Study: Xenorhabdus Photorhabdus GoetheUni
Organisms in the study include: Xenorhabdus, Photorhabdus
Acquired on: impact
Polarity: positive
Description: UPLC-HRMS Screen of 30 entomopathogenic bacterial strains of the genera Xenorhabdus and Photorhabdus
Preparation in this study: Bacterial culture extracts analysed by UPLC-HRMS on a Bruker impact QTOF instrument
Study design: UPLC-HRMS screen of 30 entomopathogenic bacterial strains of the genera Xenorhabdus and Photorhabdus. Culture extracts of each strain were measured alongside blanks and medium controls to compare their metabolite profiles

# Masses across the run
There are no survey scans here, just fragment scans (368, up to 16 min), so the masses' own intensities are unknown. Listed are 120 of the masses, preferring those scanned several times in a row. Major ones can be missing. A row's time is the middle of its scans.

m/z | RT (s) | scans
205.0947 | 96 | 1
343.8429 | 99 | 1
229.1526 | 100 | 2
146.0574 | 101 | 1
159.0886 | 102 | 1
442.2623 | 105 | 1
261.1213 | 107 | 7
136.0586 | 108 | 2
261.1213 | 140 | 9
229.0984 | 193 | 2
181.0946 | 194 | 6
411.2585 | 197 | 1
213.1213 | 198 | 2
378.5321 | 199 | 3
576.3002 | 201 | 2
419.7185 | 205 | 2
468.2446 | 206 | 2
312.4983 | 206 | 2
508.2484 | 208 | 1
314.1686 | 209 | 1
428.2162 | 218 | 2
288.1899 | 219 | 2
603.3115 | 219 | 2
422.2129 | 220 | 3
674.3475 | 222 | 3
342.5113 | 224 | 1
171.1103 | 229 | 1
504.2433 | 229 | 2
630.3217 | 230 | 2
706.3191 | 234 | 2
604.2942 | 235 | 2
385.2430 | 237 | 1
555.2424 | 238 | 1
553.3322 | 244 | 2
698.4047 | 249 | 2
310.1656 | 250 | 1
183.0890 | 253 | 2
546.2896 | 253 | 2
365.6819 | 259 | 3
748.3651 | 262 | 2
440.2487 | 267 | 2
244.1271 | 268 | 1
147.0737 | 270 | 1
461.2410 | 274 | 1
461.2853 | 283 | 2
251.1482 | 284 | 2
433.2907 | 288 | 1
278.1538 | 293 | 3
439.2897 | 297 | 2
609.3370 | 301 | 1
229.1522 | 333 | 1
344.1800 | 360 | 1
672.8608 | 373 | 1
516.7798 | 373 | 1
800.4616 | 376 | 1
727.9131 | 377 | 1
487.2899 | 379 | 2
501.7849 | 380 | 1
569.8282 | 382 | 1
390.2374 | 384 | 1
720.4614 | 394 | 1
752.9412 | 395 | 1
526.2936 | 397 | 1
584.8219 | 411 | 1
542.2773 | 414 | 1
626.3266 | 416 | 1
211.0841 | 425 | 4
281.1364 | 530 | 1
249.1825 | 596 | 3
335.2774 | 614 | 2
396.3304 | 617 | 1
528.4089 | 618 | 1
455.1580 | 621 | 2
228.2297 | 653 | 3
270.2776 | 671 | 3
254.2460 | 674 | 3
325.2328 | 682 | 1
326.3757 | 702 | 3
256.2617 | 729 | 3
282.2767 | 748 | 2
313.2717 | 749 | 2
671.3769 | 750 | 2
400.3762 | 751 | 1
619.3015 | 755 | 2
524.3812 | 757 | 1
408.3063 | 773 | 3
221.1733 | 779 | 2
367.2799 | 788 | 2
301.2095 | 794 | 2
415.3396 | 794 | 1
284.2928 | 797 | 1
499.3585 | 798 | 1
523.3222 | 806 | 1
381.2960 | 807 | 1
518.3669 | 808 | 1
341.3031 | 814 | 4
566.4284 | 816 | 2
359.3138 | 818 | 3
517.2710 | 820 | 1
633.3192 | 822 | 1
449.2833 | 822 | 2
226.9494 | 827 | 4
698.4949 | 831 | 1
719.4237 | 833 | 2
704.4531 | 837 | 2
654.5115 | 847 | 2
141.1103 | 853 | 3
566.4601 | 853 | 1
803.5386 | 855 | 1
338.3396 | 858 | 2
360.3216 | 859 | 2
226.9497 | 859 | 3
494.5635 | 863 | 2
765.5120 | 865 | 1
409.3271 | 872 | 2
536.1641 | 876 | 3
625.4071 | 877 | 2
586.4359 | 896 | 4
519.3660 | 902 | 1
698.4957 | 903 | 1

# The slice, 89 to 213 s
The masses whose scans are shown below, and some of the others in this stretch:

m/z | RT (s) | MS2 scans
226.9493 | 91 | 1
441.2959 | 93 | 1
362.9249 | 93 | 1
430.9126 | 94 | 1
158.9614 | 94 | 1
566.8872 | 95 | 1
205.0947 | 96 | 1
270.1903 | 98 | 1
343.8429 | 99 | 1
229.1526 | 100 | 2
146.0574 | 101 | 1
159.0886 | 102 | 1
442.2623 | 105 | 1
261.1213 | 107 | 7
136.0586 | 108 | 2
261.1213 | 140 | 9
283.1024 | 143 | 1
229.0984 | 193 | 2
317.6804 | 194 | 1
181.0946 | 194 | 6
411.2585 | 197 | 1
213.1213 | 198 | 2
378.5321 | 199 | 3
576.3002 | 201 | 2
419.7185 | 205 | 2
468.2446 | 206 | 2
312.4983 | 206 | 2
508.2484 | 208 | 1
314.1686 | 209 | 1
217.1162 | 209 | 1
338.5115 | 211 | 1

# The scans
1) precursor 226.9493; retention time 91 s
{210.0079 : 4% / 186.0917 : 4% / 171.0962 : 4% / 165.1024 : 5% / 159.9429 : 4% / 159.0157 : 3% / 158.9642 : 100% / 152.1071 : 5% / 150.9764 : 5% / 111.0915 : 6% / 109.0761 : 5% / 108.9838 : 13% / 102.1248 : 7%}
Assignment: Unknown.

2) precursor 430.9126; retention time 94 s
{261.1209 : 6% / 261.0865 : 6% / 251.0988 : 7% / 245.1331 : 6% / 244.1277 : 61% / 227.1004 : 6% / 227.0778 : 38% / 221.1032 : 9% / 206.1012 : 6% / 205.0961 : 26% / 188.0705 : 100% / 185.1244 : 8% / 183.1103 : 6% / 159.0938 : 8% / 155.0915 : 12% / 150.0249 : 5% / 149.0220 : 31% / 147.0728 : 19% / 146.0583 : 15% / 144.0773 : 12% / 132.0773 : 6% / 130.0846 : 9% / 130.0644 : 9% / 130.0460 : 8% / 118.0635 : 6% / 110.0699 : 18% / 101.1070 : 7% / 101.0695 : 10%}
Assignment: Small ions: 130.0644 C9H8N+, 101.1070 C5H13N2+, 101.0695 C4H9N2O+.

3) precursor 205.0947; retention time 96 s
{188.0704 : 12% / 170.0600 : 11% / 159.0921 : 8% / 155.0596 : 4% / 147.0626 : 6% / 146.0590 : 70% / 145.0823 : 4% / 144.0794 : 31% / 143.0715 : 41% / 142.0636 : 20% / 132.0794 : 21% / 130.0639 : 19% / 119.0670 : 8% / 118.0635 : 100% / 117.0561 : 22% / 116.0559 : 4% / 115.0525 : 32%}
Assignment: [M+H]+ of C11H12N2O2, probably Tryptophan, NC(Cc1c[nH]c2ccccc12)C(=O)O. Class: Indoles and derivatives.
Assigned peaks: 188.0704 C11H10NO2+ loss of NH3; 170.0600 C11H8NO+ loss of H2O + NH3; 155.0596 C10H7N2+; 146.0590 C9H8NO+ loss of C2H5NO; 144.0794 C10H10N+ loss of CH3NO2; 142.0636 C10H8N+ loss of CH5NO2; 132.0794 C9H10N+ from *Cc1c[nH]c2ccccc12; 130.0639 C9H8N+ indolylmethyl (quinolinium); 118.0635 C8H8N+ from *c1c[nH]c2ccccc12; 115.0525 C9H7+ loss of C2H6N2O2
Chance of each structure for C11H12N2O2 [M+H]+: 0.72 Tryptophan, NC(Cc1c[nH]c2ccccc12)C(=O)O; 0.28 not listed

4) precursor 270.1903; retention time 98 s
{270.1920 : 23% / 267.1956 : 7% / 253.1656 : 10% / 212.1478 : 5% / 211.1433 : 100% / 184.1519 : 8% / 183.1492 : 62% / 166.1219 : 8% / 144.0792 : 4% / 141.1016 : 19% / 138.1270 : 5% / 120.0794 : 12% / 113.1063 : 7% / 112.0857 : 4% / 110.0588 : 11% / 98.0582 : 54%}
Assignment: Tentatively cyclo(L-Leu-Arg), CC(C)CC1NC(=O)C(CCCNC(=N)N)NC1=O or a related isomer (C12H23N5O2, [M+H]+). Class: Carboxylic acids and derivatives.
Assigned peaks: 270.1920 precursor; 253.1656 C12H21N4O2+ loss of NH3; 211.1433 C11H19N2O2+ loss of CH5N3; 183.1492 C10H19N2O+ loss of C2H5N3O; 166.1219 C10H16NO+; 141.1016 C7H13N2O+; 138.1270 C9H16N+; 120.0794 C8H10N+; 113.1063 C6H13N2+; 112.0857 C5H10N3+; 110.0588 C6H8NO+; 98.0582 C5H8NO+

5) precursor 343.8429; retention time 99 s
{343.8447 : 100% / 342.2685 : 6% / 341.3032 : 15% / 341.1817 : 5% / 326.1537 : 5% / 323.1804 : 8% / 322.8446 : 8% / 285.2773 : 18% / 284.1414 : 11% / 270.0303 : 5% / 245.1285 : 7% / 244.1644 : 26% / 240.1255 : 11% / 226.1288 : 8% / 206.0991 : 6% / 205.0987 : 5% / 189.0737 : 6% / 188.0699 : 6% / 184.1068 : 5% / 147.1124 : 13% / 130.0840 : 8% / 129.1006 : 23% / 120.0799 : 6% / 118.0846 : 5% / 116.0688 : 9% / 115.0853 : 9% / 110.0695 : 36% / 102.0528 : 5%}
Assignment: Small ions: 118.0846 C5H12NO2+, 116.0688 C5H10NO2+, 115.0853 C5H11N2O+, 102.0528 C4H8NO2+.

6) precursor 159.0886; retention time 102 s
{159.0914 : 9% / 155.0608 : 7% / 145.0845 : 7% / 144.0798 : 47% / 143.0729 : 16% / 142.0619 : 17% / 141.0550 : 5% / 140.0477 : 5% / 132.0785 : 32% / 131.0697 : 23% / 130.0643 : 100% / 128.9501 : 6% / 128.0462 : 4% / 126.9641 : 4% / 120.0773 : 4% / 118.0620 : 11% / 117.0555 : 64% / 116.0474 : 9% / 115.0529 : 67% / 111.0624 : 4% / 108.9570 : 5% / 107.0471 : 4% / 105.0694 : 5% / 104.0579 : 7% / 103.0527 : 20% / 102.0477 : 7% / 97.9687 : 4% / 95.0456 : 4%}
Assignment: Ion C10H11N2+, likely [M+H]+ of C10H10N2; structure open.
Assigned peaks: 159.0914 precursor; 142.0619 C10H8N+ loss of NH3; 132.0785 C9H10N+ loss of HCN; 130.0643 C9H8N+ loss of CH3N; 116.0474 C8H6N+ loss of C2H5N; 115.0529 C9H7+ loss of CH4N2; 105.0694 C8H9+ loss of C2H2N2; 103.0527 C8H7+ loss of C2H4N2

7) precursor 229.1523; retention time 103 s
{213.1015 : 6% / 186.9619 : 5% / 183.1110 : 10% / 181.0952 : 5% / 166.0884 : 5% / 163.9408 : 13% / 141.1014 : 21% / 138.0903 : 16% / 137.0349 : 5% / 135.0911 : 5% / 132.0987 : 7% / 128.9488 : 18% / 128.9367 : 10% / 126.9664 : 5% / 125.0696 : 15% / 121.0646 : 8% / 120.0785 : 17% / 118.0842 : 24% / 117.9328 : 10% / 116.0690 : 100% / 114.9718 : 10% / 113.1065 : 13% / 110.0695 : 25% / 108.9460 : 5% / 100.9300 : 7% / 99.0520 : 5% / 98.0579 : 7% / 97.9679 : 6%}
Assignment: Neutral losses: C3H9NO2 to 138.0903. Small ions: 118.0842 C5H12NO2+, 116.0690 C5H10NO2+, 113.1065 C6H13N2+. Ranked ion formulas (unconfirmed): C11H21N2O3+, score 0.17.

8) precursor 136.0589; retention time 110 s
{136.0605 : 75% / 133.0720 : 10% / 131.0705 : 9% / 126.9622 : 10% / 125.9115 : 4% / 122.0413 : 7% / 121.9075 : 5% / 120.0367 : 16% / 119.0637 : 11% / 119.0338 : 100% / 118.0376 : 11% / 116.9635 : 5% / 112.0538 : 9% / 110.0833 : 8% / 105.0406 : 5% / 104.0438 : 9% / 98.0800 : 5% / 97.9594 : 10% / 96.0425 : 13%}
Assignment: Ranked ion formulas (unconfirmed): C4H10NO4+, score 0.18.

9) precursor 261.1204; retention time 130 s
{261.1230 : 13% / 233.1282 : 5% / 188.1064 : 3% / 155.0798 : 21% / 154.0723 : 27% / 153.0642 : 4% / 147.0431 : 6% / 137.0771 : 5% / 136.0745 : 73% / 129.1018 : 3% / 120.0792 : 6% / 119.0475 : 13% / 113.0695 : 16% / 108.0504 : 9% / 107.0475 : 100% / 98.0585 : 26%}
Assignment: Likely cyclo(tyrosyl-prolyl), O=C1NC(Cc2ccc(O)cc2)C(=O)N2CCCC12 or a close isomer (C14H16N2O3, [M+H]+).
Assigned peaks: 261.1230 precursor; 233.1282 C13H17N2O2+ loss of CO; 155.0798 C7H11N2O2+; 153.0642 C7H9N2O2+; 147.0431 C9H7O2+; 136.0745 C8H10NO+; 120.0792 C8H10N+; 119.0475 C8H7O+; 113.0695 C5H9N2O+; 107.0475 C7H7O+; 98.0585 C5H8NO+

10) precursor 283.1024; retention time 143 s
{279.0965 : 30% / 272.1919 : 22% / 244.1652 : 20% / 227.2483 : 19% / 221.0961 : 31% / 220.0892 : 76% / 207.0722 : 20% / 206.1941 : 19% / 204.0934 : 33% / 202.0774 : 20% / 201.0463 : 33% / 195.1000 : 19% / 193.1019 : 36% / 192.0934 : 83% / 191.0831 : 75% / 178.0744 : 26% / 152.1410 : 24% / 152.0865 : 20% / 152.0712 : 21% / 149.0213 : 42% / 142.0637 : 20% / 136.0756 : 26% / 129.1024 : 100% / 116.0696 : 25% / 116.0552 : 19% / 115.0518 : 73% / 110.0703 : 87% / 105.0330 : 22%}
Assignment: This mass peaks at the same time as that of scan 9, and together they fit one molecule, C14H16N2O3, as [M+H]+ there and [M+Na]+ here. The ion is then C14H16N2NaO3+.

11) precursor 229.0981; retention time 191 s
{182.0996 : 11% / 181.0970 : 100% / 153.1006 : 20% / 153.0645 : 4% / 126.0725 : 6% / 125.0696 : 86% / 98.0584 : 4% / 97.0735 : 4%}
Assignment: Tentatively cyclo(methionylpropyl), CSCCC1NC(=O)C2CCCN2C1=O or a related isomer (C10H16N2O2S, [M+H]+).
Assigned peaks: 181.0970 C9H13N2O2+ loss of CH4S; 153.1006 C8H13N2O+ loss of C2H4OS; 153.0645 C7H9N2O2+ loss of C3H8S; 125.0696 C6H9N2O+

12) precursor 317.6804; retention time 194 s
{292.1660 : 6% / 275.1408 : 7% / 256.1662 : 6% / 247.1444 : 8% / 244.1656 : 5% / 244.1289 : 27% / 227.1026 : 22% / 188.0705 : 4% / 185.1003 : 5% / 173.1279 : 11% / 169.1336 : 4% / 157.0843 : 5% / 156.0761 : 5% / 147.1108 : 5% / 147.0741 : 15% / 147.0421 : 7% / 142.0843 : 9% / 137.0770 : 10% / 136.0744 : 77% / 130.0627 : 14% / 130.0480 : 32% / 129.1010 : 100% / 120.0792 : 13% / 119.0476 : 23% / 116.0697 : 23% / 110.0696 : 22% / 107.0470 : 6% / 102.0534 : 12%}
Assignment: Small ions: 116.0697 C5H10NO2+, 102.0534 C4H8NO2+.

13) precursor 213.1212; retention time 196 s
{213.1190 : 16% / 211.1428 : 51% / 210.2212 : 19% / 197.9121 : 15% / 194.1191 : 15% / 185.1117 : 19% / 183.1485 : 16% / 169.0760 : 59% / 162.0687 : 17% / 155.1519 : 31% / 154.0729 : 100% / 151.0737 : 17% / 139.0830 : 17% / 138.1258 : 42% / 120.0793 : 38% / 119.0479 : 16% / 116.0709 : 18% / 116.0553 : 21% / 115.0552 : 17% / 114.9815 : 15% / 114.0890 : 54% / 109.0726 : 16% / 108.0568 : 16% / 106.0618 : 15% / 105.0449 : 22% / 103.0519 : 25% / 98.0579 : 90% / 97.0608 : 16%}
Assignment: Best ion formula, uncertain: C10H17N2O3+. This spectrum alone may not be enough to confirm it.
Assigned peaks: 213.1190 precursor; 151.0737 C9H11O2+ loss of CH6N2O; 138.1258 C9H16N+ loss of CHNO3; 120.0793 C8H10N+ loss of C2H7NO3; 119.0479 C8H7O+; 116.0709 C5H10NO2+ loss of C5H7NO; 114.0890 C6H12NO+ loss of C4H5NO2; 105.0449 C6H5N2+; 103.0519 C8H7+; 98.0579 C5H8NO+

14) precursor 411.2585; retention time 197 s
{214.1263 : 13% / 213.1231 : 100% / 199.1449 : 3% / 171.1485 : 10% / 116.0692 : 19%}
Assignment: Likely CC(C)C(N)C(=O)NC(C(=O)N1CCCC1C(=O)N1CCCC1C(=O)O)C(C)C or a close isomer (C20H34N4O5, [M+H]+). Class: Polypeptides.
Assigned peaks: 171.1485 C9H19N2O+; 116.0692 C5H10NO2+

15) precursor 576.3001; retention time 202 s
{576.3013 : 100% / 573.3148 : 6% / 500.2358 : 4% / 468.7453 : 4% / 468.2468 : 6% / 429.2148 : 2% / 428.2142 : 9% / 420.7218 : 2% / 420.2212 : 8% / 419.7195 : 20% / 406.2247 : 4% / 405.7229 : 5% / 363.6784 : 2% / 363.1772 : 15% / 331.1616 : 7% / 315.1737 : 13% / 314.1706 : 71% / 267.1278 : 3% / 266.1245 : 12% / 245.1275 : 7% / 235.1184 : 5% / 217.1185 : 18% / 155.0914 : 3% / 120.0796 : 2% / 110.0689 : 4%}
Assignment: Ion C28H42N5O8+, likely [M+H]+ of C28H41N5O8; structure open. A better scan would help confirm this.
Assigned peaks: 576.3013 precursor; 500.2358 C26H34N3O7+ loss of C2H8N2O; 468.2468 C26H34N3O5+; 406.2247 C16H32N5O7+; 363.1772 C20H27O6+; 110.0689 C5H8N3+

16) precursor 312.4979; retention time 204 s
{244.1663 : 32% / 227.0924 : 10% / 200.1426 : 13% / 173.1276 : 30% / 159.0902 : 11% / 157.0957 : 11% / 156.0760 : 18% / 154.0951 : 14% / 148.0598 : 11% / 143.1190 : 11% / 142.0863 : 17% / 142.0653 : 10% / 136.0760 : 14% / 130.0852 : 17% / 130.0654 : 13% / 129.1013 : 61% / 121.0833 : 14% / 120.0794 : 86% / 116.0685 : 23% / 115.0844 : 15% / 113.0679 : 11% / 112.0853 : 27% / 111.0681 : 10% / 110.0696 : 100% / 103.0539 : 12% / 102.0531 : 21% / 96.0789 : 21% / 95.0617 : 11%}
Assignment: Small ions: 102.0531 C4H8NO2+.

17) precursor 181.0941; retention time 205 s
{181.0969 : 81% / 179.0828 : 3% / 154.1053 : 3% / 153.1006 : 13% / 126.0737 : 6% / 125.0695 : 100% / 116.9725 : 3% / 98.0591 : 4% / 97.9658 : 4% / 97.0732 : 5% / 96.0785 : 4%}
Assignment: Best ion formula, uncertain: C9H13N2O2+. A better scan would help confirm this.
Assigned peaks: 181.0969 precursor; 153.1006 C8H13N2O+ loss of CO; 125.0695 C6H9N2O+ loss of C3H4O; 98.0591 C5H8NO+ loss of C4H5NO

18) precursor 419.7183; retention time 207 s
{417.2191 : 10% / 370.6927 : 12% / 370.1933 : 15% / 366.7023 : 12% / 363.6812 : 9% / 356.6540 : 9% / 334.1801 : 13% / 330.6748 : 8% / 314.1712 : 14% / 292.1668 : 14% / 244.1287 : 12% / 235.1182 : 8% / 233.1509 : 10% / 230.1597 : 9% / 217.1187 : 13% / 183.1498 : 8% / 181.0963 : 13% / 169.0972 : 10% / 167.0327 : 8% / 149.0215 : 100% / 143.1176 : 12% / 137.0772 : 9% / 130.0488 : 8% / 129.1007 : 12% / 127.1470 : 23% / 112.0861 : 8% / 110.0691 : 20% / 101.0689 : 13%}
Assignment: Small ions: 127.1470 C9H19+, 101.0689 C4H9N2O+.

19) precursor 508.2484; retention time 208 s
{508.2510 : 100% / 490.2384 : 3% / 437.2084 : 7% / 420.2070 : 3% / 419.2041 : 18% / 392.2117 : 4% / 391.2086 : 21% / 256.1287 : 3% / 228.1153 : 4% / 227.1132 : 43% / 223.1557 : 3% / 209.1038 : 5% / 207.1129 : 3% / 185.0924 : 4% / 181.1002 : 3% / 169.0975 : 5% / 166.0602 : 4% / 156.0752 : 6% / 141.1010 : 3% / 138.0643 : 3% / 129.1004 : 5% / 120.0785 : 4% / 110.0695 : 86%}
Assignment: Ion C22H34N7O7+, likely [M+H]+ of C22H33N7O7; structure open.
Assigned peaks: 508.2510 precursor; 437.2084 C19H29N6O6+ loss of C3H5NO; 209.1038 C14H13N2+; 166.0602 C7H8N3O2+; 156.0752 C6H10N3O2+; 141.1010 C7H13N2O+; 129.1004 C6H13N2O+; 120.0785 C8H10N+; 110.0695 C5H8N3+
Chance of each structure for C22H33N7O7 [M+H]+: 0.21 CCC(C)C(NC(=O)CNC(=O)C1CCC(=O)N1)C(=O)NC(Cc1cnc[nH]1)C(=O)NC(C)C(=O)O (in silico); 0.79 not listed

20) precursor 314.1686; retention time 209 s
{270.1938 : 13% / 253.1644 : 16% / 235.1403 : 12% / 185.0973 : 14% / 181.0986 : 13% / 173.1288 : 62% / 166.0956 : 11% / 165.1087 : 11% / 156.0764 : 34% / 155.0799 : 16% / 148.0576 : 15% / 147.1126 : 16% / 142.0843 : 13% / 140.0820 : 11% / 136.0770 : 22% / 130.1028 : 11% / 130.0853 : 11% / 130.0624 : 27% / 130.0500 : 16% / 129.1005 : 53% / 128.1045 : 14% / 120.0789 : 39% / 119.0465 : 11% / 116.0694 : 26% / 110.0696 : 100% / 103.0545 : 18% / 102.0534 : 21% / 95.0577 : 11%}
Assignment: Small ions: 116.0694 C5H10NO2+, 102.0534 C4H8NO2+. Ranked ion formulas (unconfirmed): C14H24N3O5+, score 0.27.

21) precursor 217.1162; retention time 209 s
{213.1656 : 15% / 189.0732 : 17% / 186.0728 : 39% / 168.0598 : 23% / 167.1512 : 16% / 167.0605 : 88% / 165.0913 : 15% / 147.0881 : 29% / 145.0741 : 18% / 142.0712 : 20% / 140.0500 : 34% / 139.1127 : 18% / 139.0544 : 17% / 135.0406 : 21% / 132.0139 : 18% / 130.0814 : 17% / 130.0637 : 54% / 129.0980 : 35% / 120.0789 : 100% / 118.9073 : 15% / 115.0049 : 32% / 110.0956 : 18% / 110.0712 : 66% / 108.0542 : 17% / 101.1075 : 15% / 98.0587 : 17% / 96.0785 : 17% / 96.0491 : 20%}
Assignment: Neutral losses: CH5N to 186.0728. Small ions: 101.1075 C5H13N2+.

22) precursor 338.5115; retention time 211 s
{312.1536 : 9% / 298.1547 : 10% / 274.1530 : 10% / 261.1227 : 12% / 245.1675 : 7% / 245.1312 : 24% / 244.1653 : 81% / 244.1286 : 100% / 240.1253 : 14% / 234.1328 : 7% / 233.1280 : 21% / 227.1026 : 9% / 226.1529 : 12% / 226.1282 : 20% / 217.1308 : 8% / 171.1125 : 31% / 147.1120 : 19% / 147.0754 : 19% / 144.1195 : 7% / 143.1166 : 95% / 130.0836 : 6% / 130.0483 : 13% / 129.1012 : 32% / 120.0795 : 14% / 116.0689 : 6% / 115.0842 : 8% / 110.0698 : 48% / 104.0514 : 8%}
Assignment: Small ions: 116.0689 C5H10NO2+, 115.0842 C5H11N2O+.

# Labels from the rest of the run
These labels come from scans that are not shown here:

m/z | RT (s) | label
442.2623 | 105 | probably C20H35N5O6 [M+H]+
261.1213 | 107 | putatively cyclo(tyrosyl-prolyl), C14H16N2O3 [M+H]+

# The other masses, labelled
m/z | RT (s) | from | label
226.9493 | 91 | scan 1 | unknown
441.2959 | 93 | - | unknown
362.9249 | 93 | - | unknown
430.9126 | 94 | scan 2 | unknown
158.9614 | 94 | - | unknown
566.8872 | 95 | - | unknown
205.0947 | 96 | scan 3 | likely Tryptophan, C11H12N2O2 [M+H]+
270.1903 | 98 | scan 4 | tentatively cyclo(L-Leu-Arg) or an isomer, C12H23N5O2 [M+H]+
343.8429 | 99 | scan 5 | unknown
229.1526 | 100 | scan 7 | unknown
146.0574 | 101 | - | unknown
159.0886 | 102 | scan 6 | probably C10H10N2 [M+H]+
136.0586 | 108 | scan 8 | unknown
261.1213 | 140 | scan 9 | likely cyclo(tyrosyl-prolyl) or an isomer, C14H16N2O3 [M+H]+
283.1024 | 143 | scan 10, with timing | probably [M+Na]+ of the molecule that gives 261.1213 (likely cyclo(tyrosyl-prolyl) or an isomer)
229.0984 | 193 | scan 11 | tentatively cyclo(methionylpropyl) or an isomer, C10H16N2O2S [M+H]+
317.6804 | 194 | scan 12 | unknown
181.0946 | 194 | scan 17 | tentatively C9H13N2O2+
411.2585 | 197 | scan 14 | likely CC(C)C(N)C(=O)NC(C(=O)N1CCCC1C(=O)N1CCCC1C(=O)O)C(C)C or an isomer, C20H34N4O5 [M+H]+
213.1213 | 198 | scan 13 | tentatively C10H17N2O3+
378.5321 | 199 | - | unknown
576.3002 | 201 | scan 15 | probably C28H41N5O8 [M+H]+
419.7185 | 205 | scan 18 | unknown
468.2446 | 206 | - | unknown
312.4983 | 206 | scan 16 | unknown
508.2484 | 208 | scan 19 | probably C22H33N7O7 [M+H]+
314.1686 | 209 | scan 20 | unknown
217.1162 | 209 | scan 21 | unknown
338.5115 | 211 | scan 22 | unknown

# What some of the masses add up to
- At 140 s, 2 masses probably come from one molecule, likely cyclo(tyrosyl-prolyl) or an isomer (C14H16N2O3): 261.1213 [M+H]+ and 283.1024 [M+Na]+.